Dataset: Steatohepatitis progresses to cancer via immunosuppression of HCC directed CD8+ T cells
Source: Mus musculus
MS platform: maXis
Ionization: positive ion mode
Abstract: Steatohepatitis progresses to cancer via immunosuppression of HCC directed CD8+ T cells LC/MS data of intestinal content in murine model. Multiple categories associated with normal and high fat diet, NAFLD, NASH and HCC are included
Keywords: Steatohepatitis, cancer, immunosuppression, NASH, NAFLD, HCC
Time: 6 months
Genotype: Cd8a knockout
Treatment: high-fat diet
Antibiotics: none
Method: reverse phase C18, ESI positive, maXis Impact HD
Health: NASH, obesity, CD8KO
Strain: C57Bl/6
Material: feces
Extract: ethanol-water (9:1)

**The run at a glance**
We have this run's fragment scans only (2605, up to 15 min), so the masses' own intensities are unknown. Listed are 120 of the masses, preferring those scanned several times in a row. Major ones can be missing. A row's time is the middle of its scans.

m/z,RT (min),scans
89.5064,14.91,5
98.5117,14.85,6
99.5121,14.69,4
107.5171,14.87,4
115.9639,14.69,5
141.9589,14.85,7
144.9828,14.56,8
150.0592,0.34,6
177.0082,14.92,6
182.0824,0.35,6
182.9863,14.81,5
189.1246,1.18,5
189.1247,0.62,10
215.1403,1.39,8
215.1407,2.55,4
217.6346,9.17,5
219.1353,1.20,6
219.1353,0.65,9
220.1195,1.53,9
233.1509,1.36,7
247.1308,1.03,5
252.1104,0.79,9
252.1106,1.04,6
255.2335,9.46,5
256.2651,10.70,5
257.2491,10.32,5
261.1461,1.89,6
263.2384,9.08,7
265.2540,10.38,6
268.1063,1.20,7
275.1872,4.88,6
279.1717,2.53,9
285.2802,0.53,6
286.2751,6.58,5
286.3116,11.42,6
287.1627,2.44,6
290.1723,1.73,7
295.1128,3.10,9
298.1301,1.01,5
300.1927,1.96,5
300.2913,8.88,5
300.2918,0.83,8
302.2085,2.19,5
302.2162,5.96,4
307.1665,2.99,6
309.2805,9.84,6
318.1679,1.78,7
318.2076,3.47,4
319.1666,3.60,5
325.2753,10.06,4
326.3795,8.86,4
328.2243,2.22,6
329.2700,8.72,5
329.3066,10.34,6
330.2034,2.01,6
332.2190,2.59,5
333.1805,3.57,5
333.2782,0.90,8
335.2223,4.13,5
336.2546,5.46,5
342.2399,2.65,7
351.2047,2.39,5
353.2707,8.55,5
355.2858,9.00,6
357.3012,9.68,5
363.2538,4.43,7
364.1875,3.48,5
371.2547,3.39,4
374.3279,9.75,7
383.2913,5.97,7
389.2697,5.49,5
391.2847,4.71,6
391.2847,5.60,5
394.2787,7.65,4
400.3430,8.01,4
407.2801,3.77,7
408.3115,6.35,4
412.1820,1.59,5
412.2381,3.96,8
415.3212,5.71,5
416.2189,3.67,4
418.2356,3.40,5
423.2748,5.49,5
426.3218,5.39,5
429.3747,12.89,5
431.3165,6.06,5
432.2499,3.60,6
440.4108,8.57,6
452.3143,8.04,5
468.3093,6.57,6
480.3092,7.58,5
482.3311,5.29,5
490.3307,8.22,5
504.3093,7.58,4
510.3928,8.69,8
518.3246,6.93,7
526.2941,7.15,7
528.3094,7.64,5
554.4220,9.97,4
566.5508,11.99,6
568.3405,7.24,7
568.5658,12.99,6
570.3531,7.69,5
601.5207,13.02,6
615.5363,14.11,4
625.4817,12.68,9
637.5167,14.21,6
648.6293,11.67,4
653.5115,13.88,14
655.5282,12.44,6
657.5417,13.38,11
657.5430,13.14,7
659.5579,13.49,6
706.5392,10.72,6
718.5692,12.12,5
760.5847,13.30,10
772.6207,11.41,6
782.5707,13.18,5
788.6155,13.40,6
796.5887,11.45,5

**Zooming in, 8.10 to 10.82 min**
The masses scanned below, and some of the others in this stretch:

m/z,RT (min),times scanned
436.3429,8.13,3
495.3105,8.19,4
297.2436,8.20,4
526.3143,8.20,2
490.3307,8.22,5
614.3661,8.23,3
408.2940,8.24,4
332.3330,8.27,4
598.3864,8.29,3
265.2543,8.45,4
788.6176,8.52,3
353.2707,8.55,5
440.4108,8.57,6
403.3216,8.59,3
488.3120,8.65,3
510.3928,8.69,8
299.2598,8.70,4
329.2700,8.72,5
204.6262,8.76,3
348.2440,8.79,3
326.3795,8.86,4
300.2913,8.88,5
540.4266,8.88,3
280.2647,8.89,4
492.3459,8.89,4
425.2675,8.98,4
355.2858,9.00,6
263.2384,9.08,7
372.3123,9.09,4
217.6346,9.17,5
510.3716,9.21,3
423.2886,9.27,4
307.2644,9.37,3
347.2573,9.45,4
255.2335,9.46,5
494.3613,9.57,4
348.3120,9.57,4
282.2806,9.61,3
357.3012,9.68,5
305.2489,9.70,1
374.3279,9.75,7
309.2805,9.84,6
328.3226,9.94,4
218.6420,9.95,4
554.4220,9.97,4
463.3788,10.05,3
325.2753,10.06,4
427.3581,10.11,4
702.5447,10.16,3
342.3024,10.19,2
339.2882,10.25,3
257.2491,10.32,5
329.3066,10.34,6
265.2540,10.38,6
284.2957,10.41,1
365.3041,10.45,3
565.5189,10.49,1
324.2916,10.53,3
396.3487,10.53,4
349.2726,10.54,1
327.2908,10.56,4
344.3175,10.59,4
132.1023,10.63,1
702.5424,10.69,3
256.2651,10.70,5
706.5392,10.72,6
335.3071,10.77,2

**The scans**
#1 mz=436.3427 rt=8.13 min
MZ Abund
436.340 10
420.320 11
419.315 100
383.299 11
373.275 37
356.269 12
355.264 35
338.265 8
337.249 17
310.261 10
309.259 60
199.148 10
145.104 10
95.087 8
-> Composition C26H46NO4+; not identified further. (p = 1.00).
Assigned peaks: 95.087 C7H11+; 199.148 C15H19+; 309.259 C23H33+; 355.264 C24H35O2+; 373.275 C24H37O3+; 383.299 C26H39O2+ (2 H2O + NH3 lost); 419.315 C26H43O4+ (NH3 lost); 436.340 C26H46NO4+ (precursor)

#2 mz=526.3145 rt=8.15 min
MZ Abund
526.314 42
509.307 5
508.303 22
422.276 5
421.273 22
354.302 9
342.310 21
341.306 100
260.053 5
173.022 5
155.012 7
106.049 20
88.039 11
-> Likely the lipid LPS 18:0 (C24H48NO9P, [M+H]+). (p = 0.77).
Assigned peaks: 88.039 C3H6NO2+; 106.049 C3H8NO3+; 173.022 C3H10O6P+; 341.306 C21H41O3+; 354.302 C21H40NO3+; 421.273 C21H42O6P+; 508.303 C24H47NO8P+ (H2O lost); 526.314 C24H49NO9P+ (precursor)

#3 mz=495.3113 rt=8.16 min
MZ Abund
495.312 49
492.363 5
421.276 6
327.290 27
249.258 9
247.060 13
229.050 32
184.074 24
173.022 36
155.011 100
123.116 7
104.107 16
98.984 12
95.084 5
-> Likely the lipid LPG O-18:2 (C24H47O8P, [M+H]+). (p = 0.71).
Assigned peaks: 95.084 C7H11+; 98.984 H4O4P+; 123.116 C9H15+; 155.011 C3H8O5P+; 249.258 C18H33+; 327.290 C20H39O3+; 421.276 C21H42O6P+ (C3H6O2 lost); 495.312 C24H48O8P+ (precursor)

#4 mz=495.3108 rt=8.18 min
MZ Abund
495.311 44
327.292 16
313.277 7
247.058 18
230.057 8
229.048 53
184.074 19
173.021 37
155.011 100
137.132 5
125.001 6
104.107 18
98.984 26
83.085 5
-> Likely the lipid LPG O-18:2 (C24H47O8P, [M+H]+). (p = 0.72).
Assigned peaks: 83.085 C6H11+; 98.984 H4O4P+; 125.001 C2H6O4P+; 137.132 C10H17+; 155.011 C3H8O5P+; 173.021 C3H10O6P+; 229.048 C6H14O7P+; 247.058 C6H16O8P+; 313.277 C19H37O3+; 327.292 C20H39O3+; 495.311 C24H48O8P+ (precursor)

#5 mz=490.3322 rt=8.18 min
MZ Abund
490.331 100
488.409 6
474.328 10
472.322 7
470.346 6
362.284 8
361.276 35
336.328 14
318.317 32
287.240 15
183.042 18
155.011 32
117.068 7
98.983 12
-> A weak lead: LPE O-20:3, C25H48NO6P, [M+H]+. A better scan would help confirm this. (p = 0.63).
Assigned peaks: 98.983 H4O4P+; 155.011 C3H8O5P+; 183.042 C5H12O5P+; 318.317 C22H40N+; 336.328 C22H42NO+; 361.276 C23H37O3+; 362.284 C19H41NO3P+; 472.322 C25H47NO5P+ (H2O lost); 490.331 C25H49NO6P+ (precursor)

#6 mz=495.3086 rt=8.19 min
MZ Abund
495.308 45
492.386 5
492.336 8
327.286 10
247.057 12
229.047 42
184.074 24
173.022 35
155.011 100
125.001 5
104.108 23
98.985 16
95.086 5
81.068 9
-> Likely the lipid LPG O-18:2 (C24H47O8P, [M+H]+). (p = 0.71).
Assigned peaks: 95.086 C7H11+; 98.985 H4O4P+; 125.001 C2H6O4P+; 155.011 C3H8O5P+; 229.047 C6H14O7P+; 247.057 C6H16O8P+; 495.308 C24H48O8P+ (precursor)

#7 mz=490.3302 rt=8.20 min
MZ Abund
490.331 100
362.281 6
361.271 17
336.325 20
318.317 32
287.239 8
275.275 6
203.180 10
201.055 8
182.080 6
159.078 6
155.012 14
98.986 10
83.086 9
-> A weak lead: LPE O-20:3, C25H48NO6P, [M+H]+. A better scan would help confirm this. (p = 0.69).
Assigned peaks: 83.086 C6H11+; 98.986 H4O4P+; 182.080 C9H12NO3+; 203.180 C15H23+; 275.275 C20H35+; 318.317 C22H40N+; 336.325 C22H42NO+; 361.271 C23H37O3+; 362.281 C19H41NO3P+; 490.331 C25H49NO6P+ (precursor)

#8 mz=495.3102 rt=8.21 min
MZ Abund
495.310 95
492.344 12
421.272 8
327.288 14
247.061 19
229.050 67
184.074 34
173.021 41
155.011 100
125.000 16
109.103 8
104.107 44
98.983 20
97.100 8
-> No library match. No formula scored well. By mass alone: 109.103 C8H13+, 104.107 C5H14NO+, 97.100 C7H13+. Possible markers: 104.107 (choline).

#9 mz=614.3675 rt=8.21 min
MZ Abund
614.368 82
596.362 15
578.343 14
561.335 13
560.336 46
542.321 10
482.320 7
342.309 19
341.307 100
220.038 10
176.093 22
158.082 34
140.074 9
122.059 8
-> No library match. No formula scored well. Precursor loses 2 H2O to 578.343, 3 H2O to 560.336.

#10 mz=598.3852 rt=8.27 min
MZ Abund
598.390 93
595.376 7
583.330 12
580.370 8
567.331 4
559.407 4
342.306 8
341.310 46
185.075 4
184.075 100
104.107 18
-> LPC 24:5, C32H56NO7P, [M+H]+; lysophosphatidylcholine by its class-specific fragments. Double-bond position and branching are not determined.
Assigned peaks: 104.107 C5H14NO+; 598.390 C32H57NO7P+ (precursor)

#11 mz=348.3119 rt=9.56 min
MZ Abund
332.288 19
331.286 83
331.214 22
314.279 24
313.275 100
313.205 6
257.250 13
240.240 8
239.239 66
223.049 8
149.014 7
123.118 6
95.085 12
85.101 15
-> Tentative: MG 16:0 (C19H38O4, [M+NH4]+). Class: monoacylglycerol.
Assigned peaks: 85.101 C6H13+; 95.085 C7H11+; 123.118 C9H15+; 239.239 C16H31O+; 257.250 C16H33O2+ (C3H9NO2 lost); 313.275 C19H37O3+ (H2O + NH3 lost); 331.286 C19H39O4+ (NH3 lost)

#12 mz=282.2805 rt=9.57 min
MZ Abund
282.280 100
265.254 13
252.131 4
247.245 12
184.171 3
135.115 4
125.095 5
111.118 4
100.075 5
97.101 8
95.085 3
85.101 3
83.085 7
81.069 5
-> Composition C18H36NO+; not identified further. (p = 0.99).
Assigned peaks: 81.069 C6H9+; 83.085 C6H11+; 85.101 C6H13+; 95.085 C7H11+; 97.101 C7H13+; 100.075 C5H10NO+; 111.118 C8H15+; 184.171 C11H22NO+ (C7H14 lost); 265.254 C18H33O+ (NH3 lost); 282.280 C18H36NO+ (precursor)

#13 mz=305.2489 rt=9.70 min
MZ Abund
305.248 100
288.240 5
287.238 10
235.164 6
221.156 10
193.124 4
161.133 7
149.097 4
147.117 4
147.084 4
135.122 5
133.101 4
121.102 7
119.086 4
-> Composition C20H33O2+; not identified further. (p = 0.99).
Assigned peaks: 119.086 C9H11+; 121.102 C9H13+; 133.101 C10H13+; 147.117 C11H15+; 149.097 C10H13O+; 161.133 C12H17+; 193.124 C12H17O2+; 221.156 C14H21O2+ (C6H12 lost); 287.238 C20H31O+ (H2O lost); 305.248 C20H33O2+ (precursor)

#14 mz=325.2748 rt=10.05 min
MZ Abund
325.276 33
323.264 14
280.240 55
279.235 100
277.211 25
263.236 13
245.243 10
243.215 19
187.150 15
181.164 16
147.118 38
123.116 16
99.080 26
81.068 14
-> Composition C20H37O3+; not identified further. (p = 0.93).
Assigned peaks: 99.080 C6H11O+; 123.116 C9H15+; 147.118 C11H15+; 263.236 C18H31O+ (C2H6O2 lost); 279.235 C18H31O2+ (C2H6O lost); 325.276 C20H37O3+ (precursor)

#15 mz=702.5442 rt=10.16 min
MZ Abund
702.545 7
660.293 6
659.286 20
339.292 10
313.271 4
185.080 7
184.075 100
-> Composition C39H77NO7P+; not identified further. (p = 0.99)

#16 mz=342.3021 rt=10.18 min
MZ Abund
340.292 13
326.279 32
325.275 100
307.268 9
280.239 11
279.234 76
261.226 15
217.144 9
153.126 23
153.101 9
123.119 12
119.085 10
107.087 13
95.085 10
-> Tentative composition C20H40NO3+. (p = 0.81).
Assigned peaks: 95.085 C7H11+; 107.087 C8H11+; 119.085 C9H11+; 153.126 C10H17O+; 279.234 C18H31O2+; 325.275 C20H37O3+ (NH3 lost)

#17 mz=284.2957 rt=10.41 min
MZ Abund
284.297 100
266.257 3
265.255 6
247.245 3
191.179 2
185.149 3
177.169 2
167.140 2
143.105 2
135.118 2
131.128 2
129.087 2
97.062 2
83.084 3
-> Tentative composition C18H38NO+.

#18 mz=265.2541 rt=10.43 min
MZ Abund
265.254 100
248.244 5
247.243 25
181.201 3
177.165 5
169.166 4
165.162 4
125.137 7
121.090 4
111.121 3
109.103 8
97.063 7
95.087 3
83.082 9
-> Composition C18H33O+; not identified further.

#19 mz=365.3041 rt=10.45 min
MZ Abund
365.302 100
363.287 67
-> Composition C21H42NaO3+; not identified further. This ion alone may not settle the call.

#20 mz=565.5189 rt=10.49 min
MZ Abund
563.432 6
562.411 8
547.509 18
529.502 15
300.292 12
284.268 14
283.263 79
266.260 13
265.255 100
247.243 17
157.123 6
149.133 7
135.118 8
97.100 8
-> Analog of DG 36:2; mass difference -56.0262, -C3H4O. Likely C36H68O4, observed as [M+H]+. Treat the relationship as a lead only.
Assigned peaks: 97.100 C7H13+; 135.118 C10H15+; 149.133 C11H17+; 157.123 C9H17O2+; 247.243 C18H31+; 265.255 C18H33O+; 283.263 C18H35O2+; 529.502 C36H65O2+ (2 H2O lost); 547.509 C36H67O3+ (H2O lost)

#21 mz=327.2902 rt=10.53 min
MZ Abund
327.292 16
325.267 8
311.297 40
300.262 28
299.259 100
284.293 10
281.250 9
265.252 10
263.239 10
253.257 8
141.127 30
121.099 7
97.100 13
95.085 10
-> Tentative composition C20H39O3+. (p = 0.78).
Assigned peaks: 95.085 C7H11+; 141.127 C9H17O+; 263.239 C18H31O+; 265.252 C18H33O+ (C2H6O2 lost); 281.250 C18H33O2+ (C2H6O lost); 299.259 C18H35O3+ (C2H4 lost); 327.292 C20H39O3+ (precursor)

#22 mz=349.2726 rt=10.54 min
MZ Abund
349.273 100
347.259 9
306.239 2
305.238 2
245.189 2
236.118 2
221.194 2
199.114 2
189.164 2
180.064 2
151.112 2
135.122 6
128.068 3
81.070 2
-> Composition C20H38NaO3+; not identified further. This ion alone may not settle the call.

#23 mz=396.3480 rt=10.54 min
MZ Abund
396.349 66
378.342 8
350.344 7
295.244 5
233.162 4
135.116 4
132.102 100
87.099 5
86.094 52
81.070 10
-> A weak lead: FA 18:1 amide of leucine, C24H45NO3, [M+H]+. A better scan would help confirm this. (p = 0.55).
Assigned peaks: 81.070 C6H9+; 132.102 C6H14NO2+; 135.116 C10H15+; 350.344 C23H44NO+ (CH2O2 lost); 396.349 C24H46NO3+ (precursor)

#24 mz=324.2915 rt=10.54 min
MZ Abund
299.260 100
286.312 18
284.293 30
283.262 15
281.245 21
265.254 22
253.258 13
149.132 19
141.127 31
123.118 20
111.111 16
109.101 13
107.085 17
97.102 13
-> Tentative composition C20H38NO2+. A better scan would help confirm this. (p = 0.89).
Assigned peaks: 97.102 C7H13+; 107.085 C8H11+; 109.101 C8H13+; 123.118 C9H15+; 141.127 C9H17O+; 149.132 C11H17+; 265.254 C18H33O+ (C2H5NO lost); 283.262 C18H35O2+ (C2H3N lost)

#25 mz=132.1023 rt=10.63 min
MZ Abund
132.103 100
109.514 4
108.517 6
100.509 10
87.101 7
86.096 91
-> Ion C6H14NO2+, likely [M+H]+ of C6H13NO2; structure open. (p = 0.99). Likely class: Carboxylic acids and derivatives.
Assigned peaks: 86.096 C5H12N+ (CH2O2 lost); 132.103 C6H14NO2+ (precursor)
Structure candidates for C6H13NO2 [M+H]+, most likely first: Leucine, CC(C)CC(N)C(=O)O, p=0.28; Isoleucine, CCC(C)C(N)C(=O)O, p=0.08; not listed, p=0.64

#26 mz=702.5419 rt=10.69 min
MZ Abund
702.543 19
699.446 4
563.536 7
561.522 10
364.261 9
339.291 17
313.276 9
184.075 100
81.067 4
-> Composition C39H77NO7P+; not identified further. (p = 1.00).
Assigned peaks: 313.276 C19H37O3+; 339.291 C21H39O3+; 561.522 C37H69O3+; 702.543 C39H77NO7P+ (precursor)

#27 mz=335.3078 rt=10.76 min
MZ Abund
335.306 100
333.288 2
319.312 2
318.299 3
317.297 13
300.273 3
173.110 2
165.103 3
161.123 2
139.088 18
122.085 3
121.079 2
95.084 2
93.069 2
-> Tentative composition C21H39N2O+. A better scan would help confirm this. (p = 0.78).
Assigned peaks: 93.069 C7H9+; 95.084 C7H11+; 139.088 C7H11N2O+; 165.103 C9H13N2O+; 317.297 C21H37N2+ (H2O lost); 335.306 C21H39N2O+ (precursor)

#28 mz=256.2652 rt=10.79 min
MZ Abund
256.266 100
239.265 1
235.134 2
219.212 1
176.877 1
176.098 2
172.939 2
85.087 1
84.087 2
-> Tentative composition C16H34NO+. A better scan would help confirm this.

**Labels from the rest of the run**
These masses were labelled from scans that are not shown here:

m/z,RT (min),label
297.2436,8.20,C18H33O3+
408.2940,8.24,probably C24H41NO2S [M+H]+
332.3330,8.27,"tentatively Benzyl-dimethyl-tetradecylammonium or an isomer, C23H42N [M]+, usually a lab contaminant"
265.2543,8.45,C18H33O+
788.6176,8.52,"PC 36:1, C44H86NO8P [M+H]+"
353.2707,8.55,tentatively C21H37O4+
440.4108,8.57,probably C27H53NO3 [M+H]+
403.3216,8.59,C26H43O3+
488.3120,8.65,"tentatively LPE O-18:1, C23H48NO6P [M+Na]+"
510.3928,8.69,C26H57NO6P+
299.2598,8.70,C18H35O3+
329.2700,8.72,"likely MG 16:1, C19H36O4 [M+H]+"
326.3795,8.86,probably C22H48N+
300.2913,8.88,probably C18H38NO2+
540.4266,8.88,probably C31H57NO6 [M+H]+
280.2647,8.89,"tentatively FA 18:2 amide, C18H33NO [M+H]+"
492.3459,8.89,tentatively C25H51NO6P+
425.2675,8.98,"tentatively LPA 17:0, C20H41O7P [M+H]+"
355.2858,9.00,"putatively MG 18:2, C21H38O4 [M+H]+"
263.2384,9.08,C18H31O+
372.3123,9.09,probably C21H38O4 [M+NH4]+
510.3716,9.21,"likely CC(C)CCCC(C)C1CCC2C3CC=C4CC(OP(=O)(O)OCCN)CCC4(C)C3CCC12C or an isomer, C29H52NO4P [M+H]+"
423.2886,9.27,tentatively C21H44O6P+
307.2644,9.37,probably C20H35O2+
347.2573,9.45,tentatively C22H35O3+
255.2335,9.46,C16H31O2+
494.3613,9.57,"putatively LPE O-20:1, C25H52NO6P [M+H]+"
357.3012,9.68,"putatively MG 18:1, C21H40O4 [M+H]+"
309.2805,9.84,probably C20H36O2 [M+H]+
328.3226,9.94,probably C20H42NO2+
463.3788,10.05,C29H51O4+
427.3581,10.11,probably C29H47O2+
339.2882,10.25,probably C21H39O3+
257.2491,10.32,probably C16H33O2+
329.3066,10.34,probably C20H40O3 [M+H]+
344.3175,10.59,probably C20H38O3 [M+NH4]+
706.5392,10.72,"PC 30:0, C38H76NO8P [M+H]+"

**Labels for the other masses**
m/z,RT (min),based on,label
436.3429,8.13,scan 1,C26H46NO4+
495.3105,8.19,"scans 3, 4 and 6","likely LPG O-18:2, C24H47O8P [M+H]+"
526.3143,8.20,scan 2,"likely LPS 18:0, C24H48NO9P [M+H]+"
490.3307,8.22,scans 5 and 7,"tentatively LPE O-20:3, C25H48NO6P [M+H]+"
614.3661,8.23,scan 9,no label
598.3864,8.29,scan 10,"LPC 24:5, C32H56NO7P [M+H]+"
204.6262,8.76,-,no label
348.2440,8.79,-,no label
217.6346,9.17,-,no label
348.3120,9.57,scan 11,"tentatively MG 16:0 or an isomer, C19H38O4 [M+NH4]+"
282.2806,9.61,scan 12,C18H36NO+
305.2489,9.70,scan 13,C20H33O2+
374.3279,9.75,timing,probably [M+NH4]+ of the molecule that gives 357.3012 (putatively MG 18:1)
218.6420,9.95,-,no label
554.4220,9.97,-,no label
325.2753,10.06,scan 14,C20H37O3+
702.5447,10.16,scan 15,C39H77NO7P+
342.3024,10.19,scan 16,tentatively C20H40NO3+
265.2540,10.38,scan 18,probably C18H33O+
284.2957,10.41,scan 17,tentatively C18H38NO+
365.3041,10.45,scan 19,probably C21H42NaO3+
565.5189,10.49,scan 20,probably C36H68O4 [M+H]+
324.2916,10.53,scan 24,tentatively C20H38NO2+
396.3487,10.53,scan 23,"tentatively FA 18:1 amide of leucine, C24H45NO3 [M+H]+"
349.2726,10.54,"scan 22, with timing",probably [M+Na]+ of the molecule that gives 344.3175 (C20H38O3)
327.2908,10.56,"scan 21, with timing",probably [M+H]+ of the molecule that gives 344.3175 (C20H38O3)
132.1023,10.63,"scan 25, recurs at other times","probably C6H13NO2 [M+H]+ (perhaps background, or a peak's tail)"
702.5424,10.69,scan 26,C39H77NO7P+
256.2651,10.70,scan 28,tentatively C16H34NO+
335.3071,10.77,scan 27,tentatively C21H39N2O+

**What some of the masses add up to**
- At 9.68 min, 2 masses probably come from one molecule, putatively MG 18:1 (C21H40O4): 357.3012 [M+H]+ and 374.3279 [M+NH4]+.
- At 10.59 min, 3 masses probably come from one molecule, C20H38O3: 344.3175 [M+NH4]+, 327.2908 [M+H]+ and 349.2726 [M+Na]+.